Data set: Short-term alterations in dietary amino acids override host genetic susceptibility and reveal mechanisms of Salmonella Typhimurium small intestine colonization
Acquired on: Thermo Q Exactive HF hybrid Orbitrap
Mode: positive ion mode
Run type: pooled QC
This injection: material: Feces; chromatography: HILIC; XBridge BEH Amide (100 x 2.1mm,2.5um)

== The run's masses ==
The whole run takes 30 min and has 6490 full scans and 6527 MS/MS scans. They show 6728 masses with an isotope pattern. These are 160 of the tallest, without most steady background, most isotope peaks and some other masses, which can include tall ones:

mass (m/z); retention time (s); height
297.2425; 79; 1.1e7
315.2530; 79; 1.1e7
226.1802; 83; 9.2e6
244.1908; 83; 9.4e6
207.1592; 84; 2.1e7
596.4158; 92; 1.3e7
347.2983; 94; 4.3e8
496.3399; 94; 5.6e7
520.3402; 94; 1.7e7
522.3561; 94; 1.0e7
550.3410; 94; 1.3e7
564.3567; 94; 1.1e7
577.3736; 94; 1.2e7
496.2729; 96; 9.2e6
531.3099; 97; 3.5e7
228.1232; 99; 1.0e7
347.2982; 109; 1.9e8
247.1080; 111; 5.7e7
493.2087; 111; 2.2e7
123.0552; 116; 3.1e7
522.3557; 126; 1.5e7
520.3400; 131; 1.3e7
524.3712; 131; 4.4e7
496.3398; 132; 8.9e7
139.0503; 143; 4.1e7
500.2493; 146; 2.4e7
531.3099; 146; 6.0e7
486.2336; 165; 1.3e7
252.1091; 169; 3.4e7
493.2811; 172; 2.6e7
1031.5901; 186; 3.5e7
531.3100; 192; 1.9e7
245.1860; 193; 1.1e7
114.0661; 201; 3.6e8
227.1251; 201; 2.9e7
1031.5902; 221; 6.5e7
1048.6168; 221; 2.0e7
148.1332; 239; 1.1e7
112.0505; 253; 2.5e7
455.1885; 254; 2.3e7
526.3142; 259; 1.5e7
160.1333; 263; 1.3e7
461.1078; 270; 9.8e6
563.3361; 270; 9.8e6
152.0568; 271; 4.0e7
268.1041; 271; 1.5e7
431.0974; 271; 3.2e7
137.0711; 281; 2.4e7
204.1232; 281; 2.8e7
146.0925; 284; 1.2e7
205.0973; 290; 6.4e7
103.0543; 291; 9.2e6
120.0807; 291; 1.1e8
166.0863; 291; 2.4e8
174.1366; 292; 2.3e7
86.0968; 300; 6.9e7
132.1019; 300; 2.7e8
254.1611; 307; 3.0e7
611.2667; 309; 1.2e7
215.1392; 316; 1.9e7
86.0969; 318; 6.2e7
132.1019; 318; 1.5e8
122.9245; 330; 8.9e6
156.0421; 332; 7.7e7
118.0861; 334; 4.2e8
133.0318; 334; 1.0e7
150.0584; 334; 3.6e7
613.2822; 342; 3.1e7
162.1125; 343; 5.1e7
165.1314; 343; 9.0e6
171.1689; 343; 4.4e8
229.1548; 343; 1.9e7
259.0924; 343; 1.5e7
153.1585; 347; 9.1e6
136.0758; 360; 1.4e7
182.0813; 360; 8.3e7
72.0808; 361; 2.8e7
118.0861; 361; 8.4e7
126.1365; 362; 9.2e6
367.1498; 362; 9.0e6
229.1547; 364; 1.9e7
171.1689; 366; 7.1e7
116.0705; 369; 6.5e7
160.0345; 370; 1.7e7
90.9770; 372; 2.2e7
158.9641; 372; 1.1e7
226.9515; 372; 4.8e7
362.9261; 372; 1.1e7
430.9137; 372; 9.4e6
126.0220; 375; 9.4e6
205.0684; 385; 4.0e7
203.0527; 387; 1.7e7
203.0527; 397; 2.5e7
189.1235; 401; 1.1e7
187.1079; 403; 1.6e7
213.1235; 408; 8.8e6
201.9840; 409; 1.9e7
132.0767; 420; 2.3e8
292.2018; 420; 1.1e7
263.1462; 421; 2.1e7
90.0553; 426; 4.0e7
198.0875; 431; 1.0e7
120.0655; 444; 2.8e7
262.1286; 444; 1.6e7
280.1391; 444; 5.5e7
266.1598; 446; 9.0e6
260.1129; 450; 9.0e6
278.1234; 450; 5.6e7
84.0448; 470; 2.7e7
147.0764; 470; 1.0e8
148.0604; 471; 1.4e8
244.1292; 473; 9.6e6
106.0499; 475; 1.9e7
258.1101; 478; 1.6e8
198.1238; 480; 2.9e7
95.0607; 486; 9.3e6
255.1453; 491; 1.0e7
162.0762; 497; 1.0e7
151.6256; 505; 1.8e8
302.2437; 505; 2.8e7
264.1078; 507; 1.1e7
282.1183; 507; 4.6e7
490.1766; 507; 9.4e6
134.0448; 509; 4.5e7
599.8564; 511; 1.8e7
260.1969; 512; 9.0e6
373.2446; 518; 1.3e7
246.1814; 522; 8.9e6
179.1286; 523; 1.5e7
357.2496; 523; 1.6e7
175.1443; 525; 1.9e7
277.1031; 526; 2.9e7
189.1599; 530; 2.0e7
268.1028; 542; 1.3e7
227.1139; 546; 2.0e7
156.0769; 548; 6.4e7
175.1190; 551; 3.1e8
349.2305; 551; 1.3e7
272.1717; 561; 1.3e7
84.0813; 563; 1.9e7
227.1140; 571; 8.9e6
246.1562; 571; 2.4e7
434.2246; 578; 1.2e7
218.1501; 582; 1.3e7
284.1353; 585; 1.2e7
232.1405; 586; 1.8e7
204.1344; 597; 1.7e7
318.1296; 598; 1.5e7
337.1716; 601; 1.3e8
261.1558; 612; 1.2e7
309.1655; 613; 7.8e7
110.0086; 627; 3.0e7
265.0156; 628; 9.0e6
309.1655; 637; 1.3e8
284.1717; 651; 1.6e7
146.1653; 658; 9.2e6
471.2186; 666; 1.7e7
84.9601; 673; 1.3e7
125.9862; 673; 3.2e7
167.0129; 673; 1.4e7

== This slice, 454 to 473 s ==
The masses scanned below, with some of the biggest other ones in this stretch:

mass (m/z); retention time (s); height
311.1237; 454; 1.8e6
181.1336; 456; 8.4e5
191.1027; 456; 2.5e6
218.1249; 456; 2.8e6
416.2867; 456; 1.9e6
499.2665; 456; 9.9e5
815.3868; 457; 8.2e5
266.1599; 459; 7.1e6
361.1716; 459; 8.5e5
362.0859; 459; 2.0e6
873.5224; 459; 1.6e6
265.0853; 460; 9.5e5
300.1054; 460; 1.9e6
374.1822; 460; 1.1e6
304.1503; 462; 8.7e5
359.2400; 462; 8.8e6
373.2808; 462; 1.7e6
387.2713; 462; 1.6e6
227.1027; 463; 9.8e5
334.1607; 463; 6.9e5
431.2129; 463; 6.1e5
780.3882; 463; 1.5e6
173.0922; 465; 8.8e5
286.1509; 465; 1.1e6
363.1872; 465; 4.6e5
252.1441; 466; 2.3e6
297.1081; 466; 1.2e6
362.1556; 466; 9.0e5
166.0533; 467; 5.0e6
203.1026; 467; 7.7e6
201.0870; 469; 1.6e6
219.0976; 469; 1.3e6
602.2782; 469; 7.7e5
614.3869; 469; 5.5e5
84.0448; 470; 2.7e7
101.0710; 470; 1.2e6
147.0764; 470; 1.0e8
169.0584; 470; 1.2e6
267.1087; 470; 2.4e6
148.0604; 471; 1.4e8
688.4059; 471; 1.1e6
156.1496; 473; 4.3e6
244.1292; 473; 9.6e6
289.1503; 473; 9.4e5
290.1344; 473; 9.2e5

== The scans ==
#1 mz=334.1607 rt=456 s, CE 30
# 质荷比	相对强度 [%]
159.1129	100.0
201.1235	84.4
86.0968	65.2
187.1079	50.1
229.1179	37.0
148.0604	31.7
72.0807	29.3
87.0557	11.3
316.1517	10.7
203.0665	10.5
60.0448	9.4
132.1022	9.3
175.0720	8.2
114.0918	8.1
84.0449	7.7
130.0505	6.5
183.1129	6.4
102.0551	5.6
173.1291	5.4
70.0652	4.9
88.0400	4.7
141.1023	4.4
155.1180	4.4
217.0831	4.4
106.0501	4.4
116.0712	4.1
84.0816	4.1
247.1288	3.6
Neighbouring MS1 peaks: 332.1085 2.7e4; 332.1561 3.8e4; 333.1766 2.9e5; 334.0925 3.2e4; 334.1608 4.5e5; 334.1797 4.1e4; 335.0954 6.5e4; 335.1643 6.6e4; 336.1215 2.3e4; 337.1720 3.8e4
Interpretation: Ion C13H24N3O7+, likely [M+H]+ of C13H23N3O7; structure open.
Possible structures for C13H23N3O7 [M+H]+ (probability):
44% Val-Ser-Glu, CC(C)C(N)C(=O)NC(CO)C(=O)NC(CCC(=O)O)C(=O)O
56% not listed
Assigned peaks:
229.1179 C10H17N2O4+
217.0831 C8H13N2O5+
203.0665 C7H11N2O5+
201.1235 C9H17N2O3+
187.1079 C8H15N2O3+
183.1129 C9H15N2O2+
175.0720 C6H11N2O4+
173.1291 C8H17N2O2+
159.1129 C7H15N2O2+
155.1180 C8H15N2O+
148.0604 C5H10NO4+
141.1023 C7H13N2O+
132.1022 C6H14NO2+
130.0505 C5H8NO3+
116.0712 C5H10NO2+
114.0918 C6H12NO+
106.0501 C3H8NO3+
102.0551 C4H8NO2+
88.0400 C3H6NO2+
87.0557 C3H7N2O+
86.0968 C5H12N+
84.0816 C5H10N+
84.0449 C4H6NO+
72.0807 C4H10N+
70.0652 C4H8N+
60.0448 C2H6NO+

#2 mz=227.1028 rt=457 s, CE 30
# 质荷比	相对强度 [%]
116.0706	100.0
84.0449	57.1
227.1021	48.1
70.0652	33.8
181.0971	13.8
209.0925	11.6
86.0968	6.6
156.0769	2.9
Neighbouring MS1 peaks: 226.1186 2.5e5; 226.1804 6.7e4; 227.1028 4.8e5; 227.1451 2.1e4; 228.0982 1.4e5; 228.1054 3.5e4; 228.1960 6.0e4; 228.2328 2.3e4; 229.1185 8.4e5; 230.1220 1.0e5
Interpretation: C10H14N2O4, seen as [M+H]+. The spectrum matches PyroGlu-Pro, C(=O)(C1CCC(=O)N1)N1CCCC1C(=O)O (MSI level 2). (Organic acids and derivatives / Carboxylic acids and derivatives).
Assigned peaks:
227.1021 C10H15N2O4+ precursor
209.0925 C10H13N2O3+
181.0971 C9H13N2O2+
116.0706 C5H10NO2+
84.0449 C4H6NO+
70.0652 C4H8N+ pyrrolinium (proline/pyrrolidine immonium)

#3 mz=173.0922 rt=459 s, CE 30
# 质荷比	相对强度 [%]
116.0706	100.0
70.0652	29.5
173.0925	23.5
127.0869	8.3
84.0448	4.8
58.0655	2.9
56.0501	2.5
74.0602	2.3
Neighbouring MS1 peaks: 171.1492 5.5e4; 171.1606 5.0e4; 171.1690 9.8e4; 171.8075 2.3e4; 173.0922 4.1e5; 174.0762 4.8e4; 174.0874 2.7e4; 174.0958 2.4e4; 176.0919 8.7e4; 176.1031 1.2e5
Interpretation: [M+H]+ of C7H12N2O3: Glycyl-L-proline, NCC(=O)N1CCCC1C(=O)O, or an isomer much like it.
Assigned peaks:
173.0925 C7H13N2O3+ precursor
127.0869 C6H11N2O+
116.0706 C5H10NO2+
84.0448 C4H6NO+
70.0652 C4H8N+

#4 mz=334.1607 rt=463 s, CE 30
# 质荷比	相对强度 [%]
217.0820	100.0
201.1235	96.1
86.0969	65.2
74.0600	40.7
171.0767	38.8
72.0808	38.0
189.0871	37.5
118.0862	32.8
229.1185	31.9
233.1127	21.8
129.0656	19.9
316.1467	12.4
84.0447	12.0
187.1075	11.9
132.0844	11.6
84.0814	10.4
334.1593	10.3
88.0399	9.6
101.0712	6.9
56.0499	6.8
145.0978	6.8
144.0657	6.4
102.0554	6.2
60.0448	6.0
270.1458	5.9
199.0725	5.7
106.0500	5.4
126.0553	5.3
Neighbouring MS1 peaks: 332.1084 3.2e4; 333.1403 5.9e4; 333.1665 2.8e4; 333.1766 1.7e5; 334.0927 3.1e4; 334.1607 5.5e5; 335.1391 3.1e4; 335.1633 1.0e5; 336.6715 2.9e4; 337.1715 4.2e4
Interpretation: Ion C13H24N3O7+, likely [M+H]+ of C13H23N3O7; structure open.
Possible structures for C13H23N3O7 [M+H]+ (probability):
30% Thr-Asp-Val, CC(C)C(NC(=O)C(CC(=O)O)NC(=O)C(N)C(C)O)C(=O)O
5% Asp-Thr-Val, CC(C)C(NC(=O)C(NC(=O)C(N)CC(=O)O)C(C)O)C(=O)O
65% not listed
Assigned peaks:
334.1593 C13H24N3O7+ precursor
270.1458 C12H20N3O4+
233.1127 C9H17N2O5+
229.1185 C10H17N2O4+
217.0820 C8H13N2O5+
201.1235 C9H17N2O3+
199.0725 C8H11N2O4+
189.0871 C7H13N2O4+
187.1075 C8H15N2O3+
171.0767 C7H11N2O3+
145.0978 C6H13N2O2+
144.0657 C6H10NO3+
129.0656 C5H9N2O2+
126.0553 C6H8NO2+
118.0862 C5H12NO2+
106.0500 C3H8NO3+
102.0554 C4H8NO2+
101.0712 C4H9N2O+
88.0399 C3H6NO2+
86.0969 C5H12N+
84.0814 C5H10N+
84.0447 C4H6NO+
74.0600 C3H8NO+
72.0808 C4H10N+
60.0448 C2H6NO+
56.0499 C3H6N+

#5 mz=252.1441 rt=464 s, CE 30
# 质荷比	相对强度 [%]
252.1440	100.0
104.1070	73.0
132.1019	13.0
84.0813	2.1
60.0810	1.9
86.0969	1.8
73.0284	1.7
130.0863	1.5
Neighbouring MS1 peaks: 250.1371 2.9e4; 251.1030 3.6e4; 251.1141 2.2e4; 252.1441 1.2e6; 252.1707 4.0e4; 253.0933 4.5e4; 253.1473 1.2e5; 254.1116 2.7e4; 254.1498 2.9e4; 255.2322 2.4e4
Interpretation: Tentative composition C10H22NO6+.
Assigned peaks:
252.1440 C10H22NO6+ precursor
132.1019 C6H14NO2+
104.1070 C5H14NO+

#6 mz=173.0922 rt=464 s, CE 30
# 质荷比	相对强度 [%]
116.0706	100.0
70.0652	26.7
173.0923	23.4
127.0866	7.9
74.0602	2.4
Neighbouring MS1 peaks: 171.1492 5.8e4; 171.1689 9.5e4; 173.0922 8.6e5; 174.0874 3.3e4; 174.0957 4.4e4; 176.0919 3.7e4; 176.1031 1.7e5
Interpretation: [M+H]+ of C7H12N2O3: Glycyl-L-proline, NCC(=O)N1CCCC1C(=O)O, or an isomer much like it. Likely class: Carboxylic acids and derivatives.
Assigned peaks:
173.0923 C7H13N2O3+ precursor
127.0866 C6H11N2O+
116.0706 C5H10NO2+
70.0652 C4H8N+

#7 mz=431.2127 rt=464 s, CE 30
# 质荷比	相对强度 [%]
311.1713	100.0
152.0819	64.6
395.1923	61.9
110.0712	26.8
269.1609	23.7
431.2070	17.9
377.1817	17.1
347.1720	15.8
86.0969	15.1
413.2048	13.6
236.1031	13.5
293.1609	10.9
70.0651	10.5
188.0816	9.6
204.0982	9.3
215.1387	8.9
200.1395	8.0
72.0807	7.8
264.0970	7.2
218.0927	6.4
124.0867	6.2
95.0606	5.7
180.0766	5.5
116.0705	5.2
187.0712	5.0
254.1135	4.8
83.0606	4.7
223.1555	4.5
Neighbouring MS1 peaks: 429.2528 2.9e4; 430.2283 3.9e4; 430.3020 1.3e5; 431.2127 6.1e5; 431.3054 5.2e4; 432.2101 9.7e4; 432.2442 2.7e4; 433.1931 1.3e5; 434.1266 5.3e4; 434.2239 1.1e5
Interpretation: Ion C18H31N4O8+, likely [M+H]+ of C18H30N4O8; structure open. Likely class: Carboxylic acids and derivatives.
Possible structures for C18H30N4O8 [M+H]+ (probability):
10% CC(C)CC(NC(=O)C(Cc1c[nH]cn1)NCC1(O)OC(CO)C(O)C1O)C(=O)O (in silico)
6% CC(C)CC(NC(=O)C(Cc1cnc[nH]1)NC1OC(CO)C(O)C(O)C1O)C(=O)O
84% not listed
Assigned peaks:
395.1923 C18H27N4O6+
377.1817 C18H25N4O5+
347.1720 C17H23N4O4+
311.1713 C14H23N4O4+
293.1609 C14H21N4O3+
269.1609 C12H21N4O3+
254.1135 C11H16N3O4+
236.1031 C11H14N3O3+
223.1555 C11H19N4O+
218.0927 C11H12N3O2+
215.1387 C10H19N2O3+
204.0982 C7H14N3O4+
200.1395 C9H18N3O2+
188.0816 C10H10N3O+
187.0712 C7H11N2O4+
180.0766 C8H10N3O2+
152.0819 C7H10N3O+
124.0867 C6H10N3+
116.0705 C5H10NO2+
110.0712 C5H8N3+
95.0606 C5H7N2+
86.0969 C5H12N+
83.0606 C4H7N2+
72.0807 C4H10N+
70.0651 C4H8N+

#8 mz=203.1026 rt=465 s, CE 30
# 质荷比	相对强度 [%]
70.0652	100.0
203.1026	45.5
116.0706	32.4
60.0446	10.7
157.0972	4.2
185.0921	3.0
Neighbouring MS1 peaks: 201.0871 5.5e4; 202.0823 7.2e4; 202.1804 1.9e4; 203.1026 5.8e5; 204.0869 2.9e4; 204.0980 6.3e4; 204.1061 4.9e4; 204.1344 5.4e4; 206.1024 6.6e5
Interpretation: The ion is C8H15N2O4+. Likely class: Carboxylic acids and derivatives.
Assigned peaks:
203.1026 C8H15N2O4+ precursor
157.0972 C7H13N2O2+
116.0706 C5H10NO2+
70.0652 C4H8N+
60.0446 C2H6NO+

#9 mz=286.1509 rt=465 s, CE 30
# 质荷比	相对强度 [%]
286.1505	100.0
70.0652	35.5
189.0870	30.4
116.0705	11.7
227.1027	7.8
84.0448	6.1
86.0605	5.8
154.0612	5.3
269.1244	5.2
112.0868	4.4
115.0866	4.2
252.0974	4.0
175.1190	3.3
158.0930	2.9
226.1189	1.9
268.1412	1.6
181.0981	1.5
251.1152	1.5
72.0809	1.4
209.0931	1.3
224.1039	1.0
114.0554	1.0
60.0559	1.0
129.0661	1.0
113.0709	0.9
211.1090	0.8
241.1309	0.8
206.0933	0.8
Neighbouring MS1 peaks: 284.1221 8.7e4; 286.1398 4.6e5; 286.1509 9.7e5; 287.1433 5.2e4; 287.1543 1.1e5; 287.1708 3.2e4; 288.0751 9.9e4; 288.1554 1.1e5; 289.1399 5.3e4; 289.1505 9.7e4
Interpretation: Ion C11H20N5O4+, likely [M+H]+ of C11H19N5O4; structure open.
Possible structures for C11H19N5O4 [M+H]+ (probability):
7% NC(N)=NCCCC(NC(=O)C1CCC(=O)N1)C(=O)O
6% cyclo(L-arginyl-glutamyl), N=C(N)NCCCC1NC(=O)C(CCC(=O)O)NC1=O
87% not listed
Assigned peaks:
286.1505 C11H20N5O4+ precursor
269.1244 C11H17N4O4+
268.1412 C11H18N5O3+
227.1027 C10H15N2O4+
226.1189 C10H16N3O3+
189.0870 C7H13N2O4+
181.0981 C9H13N2O2+
175.1190 C6H15N4O2+
158.0930 C6H12N3O2+
154.0612 C6H8N3O2+
116.0705 C5H10NO2+
115.0866 C5H11N2O+
112.0868 C5H10N3+
86.0605 C4H8NO+
84.0448 C4H6NO+
70.0652 C4H8N+

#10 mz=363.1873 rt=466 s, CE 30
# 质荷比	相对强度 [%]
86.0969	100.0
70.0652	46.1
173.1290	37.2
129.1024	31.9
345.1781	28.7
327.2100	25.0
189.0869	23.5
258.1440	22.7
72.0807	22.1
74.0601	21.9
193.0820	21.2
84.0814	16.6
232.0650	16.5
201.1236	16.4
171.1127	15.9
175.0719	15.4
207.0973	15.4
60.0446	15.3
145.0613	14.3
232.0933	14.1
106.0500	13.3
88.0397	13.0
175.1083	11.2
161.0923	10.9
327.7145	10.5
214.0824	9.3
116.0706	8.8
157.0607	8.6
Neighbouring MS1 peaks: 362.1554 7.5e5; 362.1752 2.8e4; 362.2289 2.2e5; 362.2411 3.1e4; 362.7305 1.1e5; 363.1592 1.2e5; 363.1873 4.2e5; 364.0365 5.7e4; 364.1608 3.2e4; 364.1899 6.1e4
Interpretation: Ion C14H27N4O7+, likely [M+H]+ of C14H26N4O7; structure open. Likely class: Polypeptides.
Possible structures for C14H26N4O7 [M+H]+ (probability):
10% CC(C)CC(N)C(=O)NCC(=O)NC(CO)C(=O)NC(CO)C(=O)O (in silico)
90% not listed
Assigned peaks:
345.1781 C14H25N4O6+
232.0933 C8H14N3O5+
214.0824 C8H12N3O4+
207.0973 C7H15N2O5+
201.1236 C9H17N2O3+
193.0820 C6H13N2O5+
189.0869 C7H13N2O4+
175.1083 C7H15N2O3+
175.0719 C6H11N2O4+
173.1290 C8H17N2O2+
171.1127 C8H15N2O2+
161.0923 C6H13N2O3+
157.0607 C6H9N2O3+
145.0613 C5H9N2O3+
129.1024 C6H13N2O+
116.0706 C5H10NO2+
106.0500 C3H8NO3+
88.0397 C3H6NO2+
86.0969 C5H12N+
84.0814 C5H10N+
74.0601 C3H8NO+
72.0807 C4H10N+
70.0652 C4H8N+
60.0446 C2H6NO+

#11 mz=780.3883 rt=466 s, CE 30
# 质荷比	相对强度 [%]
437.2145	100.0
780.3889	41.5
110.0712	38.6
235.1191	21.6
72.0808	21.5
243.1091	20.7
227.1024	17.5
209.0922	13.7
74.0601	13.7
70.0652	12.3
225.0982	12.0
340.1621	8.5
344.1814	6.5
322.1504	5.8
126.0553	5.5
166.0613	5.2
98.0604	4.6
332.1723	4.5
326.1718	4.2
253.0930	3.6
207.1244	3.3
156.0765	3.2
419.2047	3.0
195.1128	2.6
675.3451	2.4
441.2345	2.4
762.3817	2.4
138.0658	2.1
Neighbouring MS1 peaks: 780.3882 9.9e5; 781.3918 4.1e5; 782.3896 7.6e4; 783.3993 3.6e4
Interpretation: Tentative composition C34H54N9O12+.
Possible structures for C34H53N9O12 [M+H]+ (probability):
16% CC(=O)NC(C(=O)NC(C(=O)NC(C(=O)N1CCCC1C(=O)N1CCCC1C(=O)NC(Cc1cnc[nH]1)C(=O)NC(CO)C(=O)O)C(C)C)C(C)O)C(C)O (in silico)
84% not listed
Assigned peaks:
780.3889 C34H54N9O12+ precursor
344.1814 C15H26N3O6+
340.1621 C14H22N5O5+
332.1723 C16H22N5O3+
243.1091 C9H15N4O4+
235.1191 C11H15N4O2+
227.1024 C10H15N2O4+
225.0982 C9H13N4O3+
209.0922 C10H13N2O3+
166.0613 C7H8N3O2+
126.0553 C6H8NO2+
110.0712 C5H8N3+
98.0604 C5H8NO+
74.0601 C3H8NO+
72.0808 C4H10N+
70.0652 C4H8N+

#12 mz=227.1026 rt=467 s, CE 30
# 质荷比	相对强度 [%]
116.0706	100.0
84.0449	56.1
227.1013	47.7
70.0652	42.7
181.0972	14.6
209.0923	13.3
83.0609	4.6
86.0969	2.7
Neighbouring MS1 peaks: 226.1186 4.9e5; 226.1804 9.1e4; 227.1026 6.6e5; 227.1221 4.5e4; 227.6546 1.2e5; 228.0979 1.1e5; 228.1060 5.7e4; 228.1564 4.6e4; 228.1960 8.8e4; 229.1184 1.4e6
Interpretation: Comes out with scan 11, whose fragments include this mass, so it may be a piece formed before the scan. From this scan alone: [M+H]+, C10H14N2O4, C(=O)(O)C1CCCN1C(=O)C1CCC(=O)N1, PyroGlu-Pro [level 2]. Belongs to Organic acids and derivatives / Carboxylic acids and derivatives.
Assigned peaks:
227.1013 C10H15N2O4+ precursor
209.0923 C10H13N2O3+
181.0972 C9H13N2O2+
116.0706 C5H10NO2+
84.0449 C4H6NO+
70.0652 C4H8N+ pyrrolinium (proline/pyrrolidine immonium)

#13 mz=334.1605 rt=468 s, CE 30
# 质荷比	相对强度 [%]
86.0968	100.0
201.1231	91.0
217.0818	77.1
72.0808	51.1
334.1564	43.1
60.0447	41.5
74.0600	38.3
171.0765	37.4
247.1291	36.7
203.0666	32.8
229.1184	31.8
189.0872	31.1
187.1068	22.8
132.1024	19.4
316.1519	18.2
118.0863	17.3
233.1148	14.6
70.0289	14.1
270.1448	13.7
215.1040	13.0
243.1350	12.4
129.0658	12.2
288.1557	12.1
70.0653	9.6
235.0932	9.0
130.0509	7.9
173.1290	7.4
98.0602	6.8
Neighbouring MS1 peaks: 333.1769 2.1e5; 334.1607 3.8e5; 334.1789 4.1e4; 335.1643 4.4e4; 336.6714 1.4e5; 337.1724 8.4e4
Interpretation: Ion C13H24N3O7+, likely [M+H]+ of C13H23N3O7; structure open.
Assigned peaks:
288.1557 C12H22N3O5+
270.1448 C12H20N3O4+
247.1291 C10H19N2O5+
243.1350 C11H19N2O4+
235.0932 C8H15N2O6+
229.1184 C10H17N2O4+
217.0818 C8H13N2O5+
203.0666 C7H11N2O5+
201.1231 C9H17N2O3+
189.0872 C7H13N2O4+
173.1290 C8H17N2O2+
171.0765 C7H11N2O3+
132.1024 C6H14NO2+
130.0509 C5H8NO3+
129.0658 C5H9N2O2+
118.0863 C5H12NO2+
98.0602 C5H8NO+
86.0968 C5H12N+
74.0600 C3H8NO+
72.0808 C4H10N+
70.0653 C4H8N+
70.0289 C3H4NO+
60.0447 C2H6NO+

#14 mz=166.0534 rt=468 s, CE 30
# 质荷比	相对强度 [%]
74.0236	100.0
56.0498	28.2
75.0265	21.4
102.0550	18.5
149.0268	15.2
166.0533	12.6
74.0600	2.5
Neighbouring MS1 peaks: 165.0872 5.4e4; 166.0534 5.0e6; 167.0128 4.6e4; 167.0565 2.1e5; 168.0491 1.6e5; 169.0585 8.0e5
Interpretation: [M+H]+, C5H11NO3S, CS(=O)CCC(N)C(=O)O, Methionine sulfoxide [level 2]. Belongs to Organic acids and derivatives / Carboxylic acids and derivatives.
Assigned peaks:
166.0533 C5H12NO3S+ precursor
149.0268 C5H9O3S+
102.0550 C4H8NO2+
74.0600 C3H8NO+
74.0236 C2H4NO2+
56.0498 C3H6N+

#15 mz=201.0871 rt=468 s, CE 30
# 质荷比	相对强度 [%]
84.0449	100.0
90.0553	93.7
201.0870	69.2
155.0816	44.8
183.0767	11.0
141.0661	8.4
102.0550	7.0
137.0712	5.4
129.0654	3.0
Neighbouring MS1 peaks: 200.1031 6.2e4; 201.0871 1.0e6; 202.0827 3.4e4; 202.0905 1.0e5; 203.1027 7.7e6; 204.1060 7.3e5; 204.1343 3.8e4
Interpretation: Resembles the [M+H]+ spectrum of Pyroglutamylglycine (O=C(O)CNC(=O)C1CCC(=O)N1, m/z 187.0713); the precursor differs by +CH2. That gives C8H12N2O4 ([M+H]+). Suggests one more CH2 (methylated form or homolog). Treat the relationship as a lead only.
Assigned peaks:
201.0870 C8H13N2O4+ precursor
183.0767 C8H11N2O3+
155.0816 C7H11N2O2+
141.0661 C6H9N2O2+
137.0712 C7H9N2O+
90.0553 C3H8NO2+
84.0449 C4H6NO+

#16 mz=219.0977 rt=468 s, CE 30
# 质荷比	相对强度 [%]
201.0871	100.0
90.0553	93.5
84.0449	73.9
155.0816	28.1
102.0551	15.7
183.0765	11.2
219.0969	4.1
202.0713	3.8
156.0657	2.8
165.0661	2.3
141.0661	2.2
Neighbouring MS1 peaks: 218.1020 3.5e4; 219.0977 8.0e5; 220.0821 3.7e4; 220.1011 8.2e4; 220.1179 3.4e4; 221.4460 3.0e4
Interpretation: [M+H]+ of C8H14N2O5; a weak lead is r-glutamyl alanine, CC(NC(=O)C(N)CCC(=O)O)C(=O)O or something close to it. Likely class: Carboxylic acids and derivatives.
Assigned peaks:
219.0969 C8H15N2O5+ precursor
201.0871 C8H13N2O4+
183.0765 C8H11N2O3+
155.0816 C7H11N2O2+
102.0551 C4H8NO2+
90.0553 C3H8NO2+
84.0449 C4H6NO+

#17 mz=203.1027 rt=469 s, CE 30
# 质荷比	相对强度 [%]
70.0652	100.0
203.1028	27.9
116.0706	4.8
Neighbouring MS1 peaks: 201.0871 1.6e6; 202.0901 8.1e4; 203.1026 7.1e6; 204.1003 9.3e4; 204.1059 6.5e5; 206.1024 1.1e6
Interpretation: Ion C8H15N2O4+, likely [M+H]+ of C8H14N2O4; structure open. Likely class: Carboxylic acids and derivatives.
Assigned peaks:
203.1028 C8H15N2O4+ precursor
116.0706 C5H10NO2+
70.0652 C4H8N+

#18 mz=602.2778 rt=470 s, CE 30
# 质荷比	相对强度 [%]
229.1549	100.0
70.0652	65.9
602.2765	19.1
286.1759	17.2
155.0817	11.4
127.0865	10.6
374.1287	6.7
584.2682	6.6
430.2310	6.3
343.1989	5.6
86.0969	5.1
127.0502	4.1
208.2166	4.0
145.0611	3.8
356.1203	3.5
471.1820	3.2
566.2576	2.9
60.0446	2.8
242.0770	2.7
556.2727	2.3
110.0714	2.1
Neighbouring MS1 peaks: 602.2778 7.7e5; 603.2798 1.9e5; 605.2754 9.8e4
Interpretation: Ion C24H40N7O11+, likely [M+H]+ of C24H39N7O11; structure open.
Assigned peaks:
602.2765 C24H40N7O11+ precursor
584.2682 C24H38N7O10+
286.1759 C13H24N3O4+
229.1549 C11H21N2O3+
155.0817 C7H11N2O2+
127.0865 C6H11N2O+
127.0502 C5H7N2O2+
86.0969 C5H12N+
70.0652 C4H8N+

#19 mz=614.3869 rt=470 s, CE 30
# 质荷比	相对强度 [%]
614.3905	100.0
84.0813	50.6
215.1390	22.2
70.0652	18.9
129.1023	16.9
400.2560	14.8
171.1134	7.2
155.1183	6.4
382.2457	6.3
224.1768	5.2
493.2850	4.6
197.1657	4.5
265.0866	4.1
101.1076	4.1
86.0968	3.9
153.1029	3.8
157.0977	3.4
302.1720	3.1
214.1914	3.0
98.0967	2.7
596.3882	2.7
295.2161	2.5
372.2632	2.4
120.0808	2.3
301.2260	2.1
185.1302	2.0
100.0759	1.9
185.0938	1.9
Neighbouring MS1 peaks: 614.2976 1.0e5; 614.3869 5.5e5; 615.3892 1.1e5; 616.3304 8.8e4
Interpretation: Ion C28H52N7O8+, likely [M+H]+ of C28H51N7O8; structure open. Likely class: Polypeptides.
Assigned peaks:
614.3905 C28H52N7O8+ precursor
400.2560 C18H34N5O5+
382.2457 C18H32N5O4+
265.0866 C17H13O3+
224.1768 C12H22N3O+
215.1390 C10H19N2O3+
214.1914 C11H24N3O+
197.1657 C11H21N2O+
171.1134 C8H15N2O2+
157.0977 C7H13N2O2+
155.1183 C8H15N2O+
153.1029 C8H13N2O+
129.1023 C6H13N2O+
120.0808 C8H10N+
101.1076 C5H13N2+
98.0967 C6H12N+
86.0968 C5H12N+
84.0813 C5H10N+
70.0652 C4H8N+

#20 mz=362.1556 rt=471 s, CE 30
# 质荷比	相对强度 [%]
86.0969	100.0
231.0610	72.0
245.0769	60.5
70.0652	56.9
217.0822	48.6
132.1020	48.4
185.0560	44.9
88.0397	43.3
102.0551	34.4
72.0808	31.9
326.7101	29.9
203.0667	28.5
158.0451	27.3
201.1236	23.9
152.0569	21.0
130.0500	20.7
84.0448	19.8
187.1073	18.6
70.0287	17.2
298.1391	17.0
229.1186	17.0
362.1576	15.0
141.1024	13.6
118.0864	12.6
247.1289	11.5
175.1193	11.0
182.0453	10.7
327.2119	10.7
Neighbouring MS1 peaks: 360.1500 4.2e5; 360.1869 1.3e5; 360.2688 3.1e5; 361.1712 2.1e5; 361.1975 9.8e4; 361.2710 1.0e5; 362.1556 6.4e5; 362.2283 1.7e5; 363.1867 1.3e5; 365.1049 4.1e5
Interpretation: Ion C14H24N3O8+, likely [M+H]+ of C14H23N3O8; structure open.
Possible structures for C14H23N3O8 [M+H]+ (probability):
11% Asp-Asp-Ile, CCC(C)C(NC(=O)C(CC(=O)O)NC(=O)C(N)CC(=O)O)C(=O)O
9% Asp-Asp-Leu, CC(C)CC(NC(=O)C(CC(=O)O)NC(=O)C(N)CC(=O)O)C(=O)O
80% not listed
Assigned peaks:
362.1576 C14H24N3O8+ precursor
298.1391 C13H20N3O5+
247.1289 C10H19N2O5+
245.0769 C9H13N2O6+
231.0610 C8H11N2O6+
229.1186 C10H17N2O4+
217.0822 C8H13N2O5+
203.0667 C7H11N2O5+
201.1236 C9H17N2O3+
187.1073 C8H15N2O3+
185.0560 C7H9N2O4+
182.0453 C8H8NO4+
158.0451 C6H8NO4+
141.1024 C7H13N2O+
132.1020 C6H14NO2+
130.0500 C5H8NO3+
118.0864 C5H12NO2+
102.0551 C4H8NO2+
88.0397 C3H6NO2+
86.0969 C5H12N+
84.0448 C4H6NO+
72.0808 C4H10N+
70.0652 C4H8N+
70.0287 C3H4NO+

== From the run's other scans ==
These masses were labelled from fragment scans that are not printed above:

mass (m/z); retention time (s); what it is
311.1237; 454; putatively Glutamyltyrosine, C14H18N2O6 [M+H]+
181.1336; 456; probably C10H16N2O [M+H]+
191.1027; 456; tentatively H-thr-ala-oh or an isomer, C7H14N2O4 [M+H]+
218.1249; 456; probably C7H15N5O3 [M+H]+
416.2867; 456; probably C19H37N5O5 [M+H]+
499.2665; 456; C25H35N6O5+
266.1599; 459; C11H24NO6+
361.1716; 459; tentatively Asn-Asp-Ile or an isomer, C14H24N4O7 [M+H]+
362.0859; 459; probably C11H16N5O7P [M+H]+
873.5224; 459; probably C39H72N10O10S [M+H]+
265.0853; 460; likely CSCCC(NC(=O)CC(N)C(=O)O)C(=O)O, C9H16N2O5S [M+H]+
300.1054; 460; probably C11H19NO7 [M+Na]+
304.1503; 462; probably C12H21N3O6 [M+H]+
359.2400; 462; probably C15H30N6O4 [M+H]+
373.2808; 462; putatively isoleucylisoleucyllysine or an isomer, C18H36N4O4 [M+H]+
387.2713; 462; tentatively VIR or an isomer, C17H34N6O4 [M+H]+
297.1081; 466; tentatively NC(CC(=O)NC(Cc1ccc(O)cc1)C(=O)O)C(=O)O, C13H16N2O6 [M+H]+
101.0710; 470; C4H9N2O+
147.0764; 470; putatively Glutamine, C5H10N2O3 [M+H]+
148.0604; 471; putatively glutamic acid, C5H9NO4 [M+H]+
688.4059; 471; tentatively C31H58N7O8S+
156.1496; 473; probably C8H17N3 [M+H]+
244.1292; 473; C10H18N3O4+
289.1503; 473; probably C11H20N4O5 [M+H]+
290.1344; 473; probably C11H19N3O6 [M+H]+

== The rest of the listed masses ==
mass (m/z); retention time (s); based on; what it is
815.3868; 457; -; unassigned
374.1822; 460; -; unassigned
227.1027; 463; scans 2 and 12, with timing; putatively PyroGlu-Pro, C10H14N2O4 [M+H]+, though it may just be an in-source fragment of the molecule that gives 780.3882 (tentatively C34H54N9O12+)
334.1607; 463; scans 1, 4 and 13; probably C13H23N3O7 [M+H]+
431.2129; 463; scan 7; probably C18H30N4O8 [M+H]+
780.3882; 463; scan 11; tentatively C34H54N9O12+
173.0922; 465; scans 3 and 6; Glycyl-L-proline or an isomer, C7H12N2O3 [M+H]+
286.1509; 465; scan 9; probably C11H19N5O4 [M+H]+
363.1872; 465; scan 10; probably C14H26N4O7 [M+H]+
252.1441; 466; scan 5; tentatively C10H22NO6+
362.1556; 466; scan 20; probably C14H23N3O8 [M+H]+
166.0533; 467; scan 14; putatively Methionine sulfoxide, C5H11NO3S [M+H]+
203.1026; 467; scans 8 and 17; probably C8H14N2O4 [M+H]+
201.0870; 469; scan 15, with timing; probably [M+H-H2O]+ of the molecule that gives 219.0976 (tentatively r-glutamyl alanine or an isomer)
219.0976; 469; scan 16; tentatively r-glutamyl alanine or an isomer, C8H14N2O5 [M+H]+
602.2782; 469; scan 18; probably C24H39N7O11 [M+H]+
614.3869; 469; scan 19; probably C28H51N7O8 [M+H]+
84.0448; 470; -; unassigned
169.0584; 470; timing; probably [M+Na]+ of the molecule that gives 147.0764 (putatively Glutamine)
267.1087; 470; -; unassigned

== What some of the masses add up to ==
- At 469 s, 2 masses probably come from one molecule, tentatively r-glutamyl alanine or an isomer (C8H14N2O5): 219.0976 [M+H]+ and 201.0870 [M+H-H2O]+.
- At 470 s, 2 masses probably come from one molecule, putatively Glutamine (C5H10N2O3): 147.0764 [M+H]+ and 169.0584 [M+Na]+.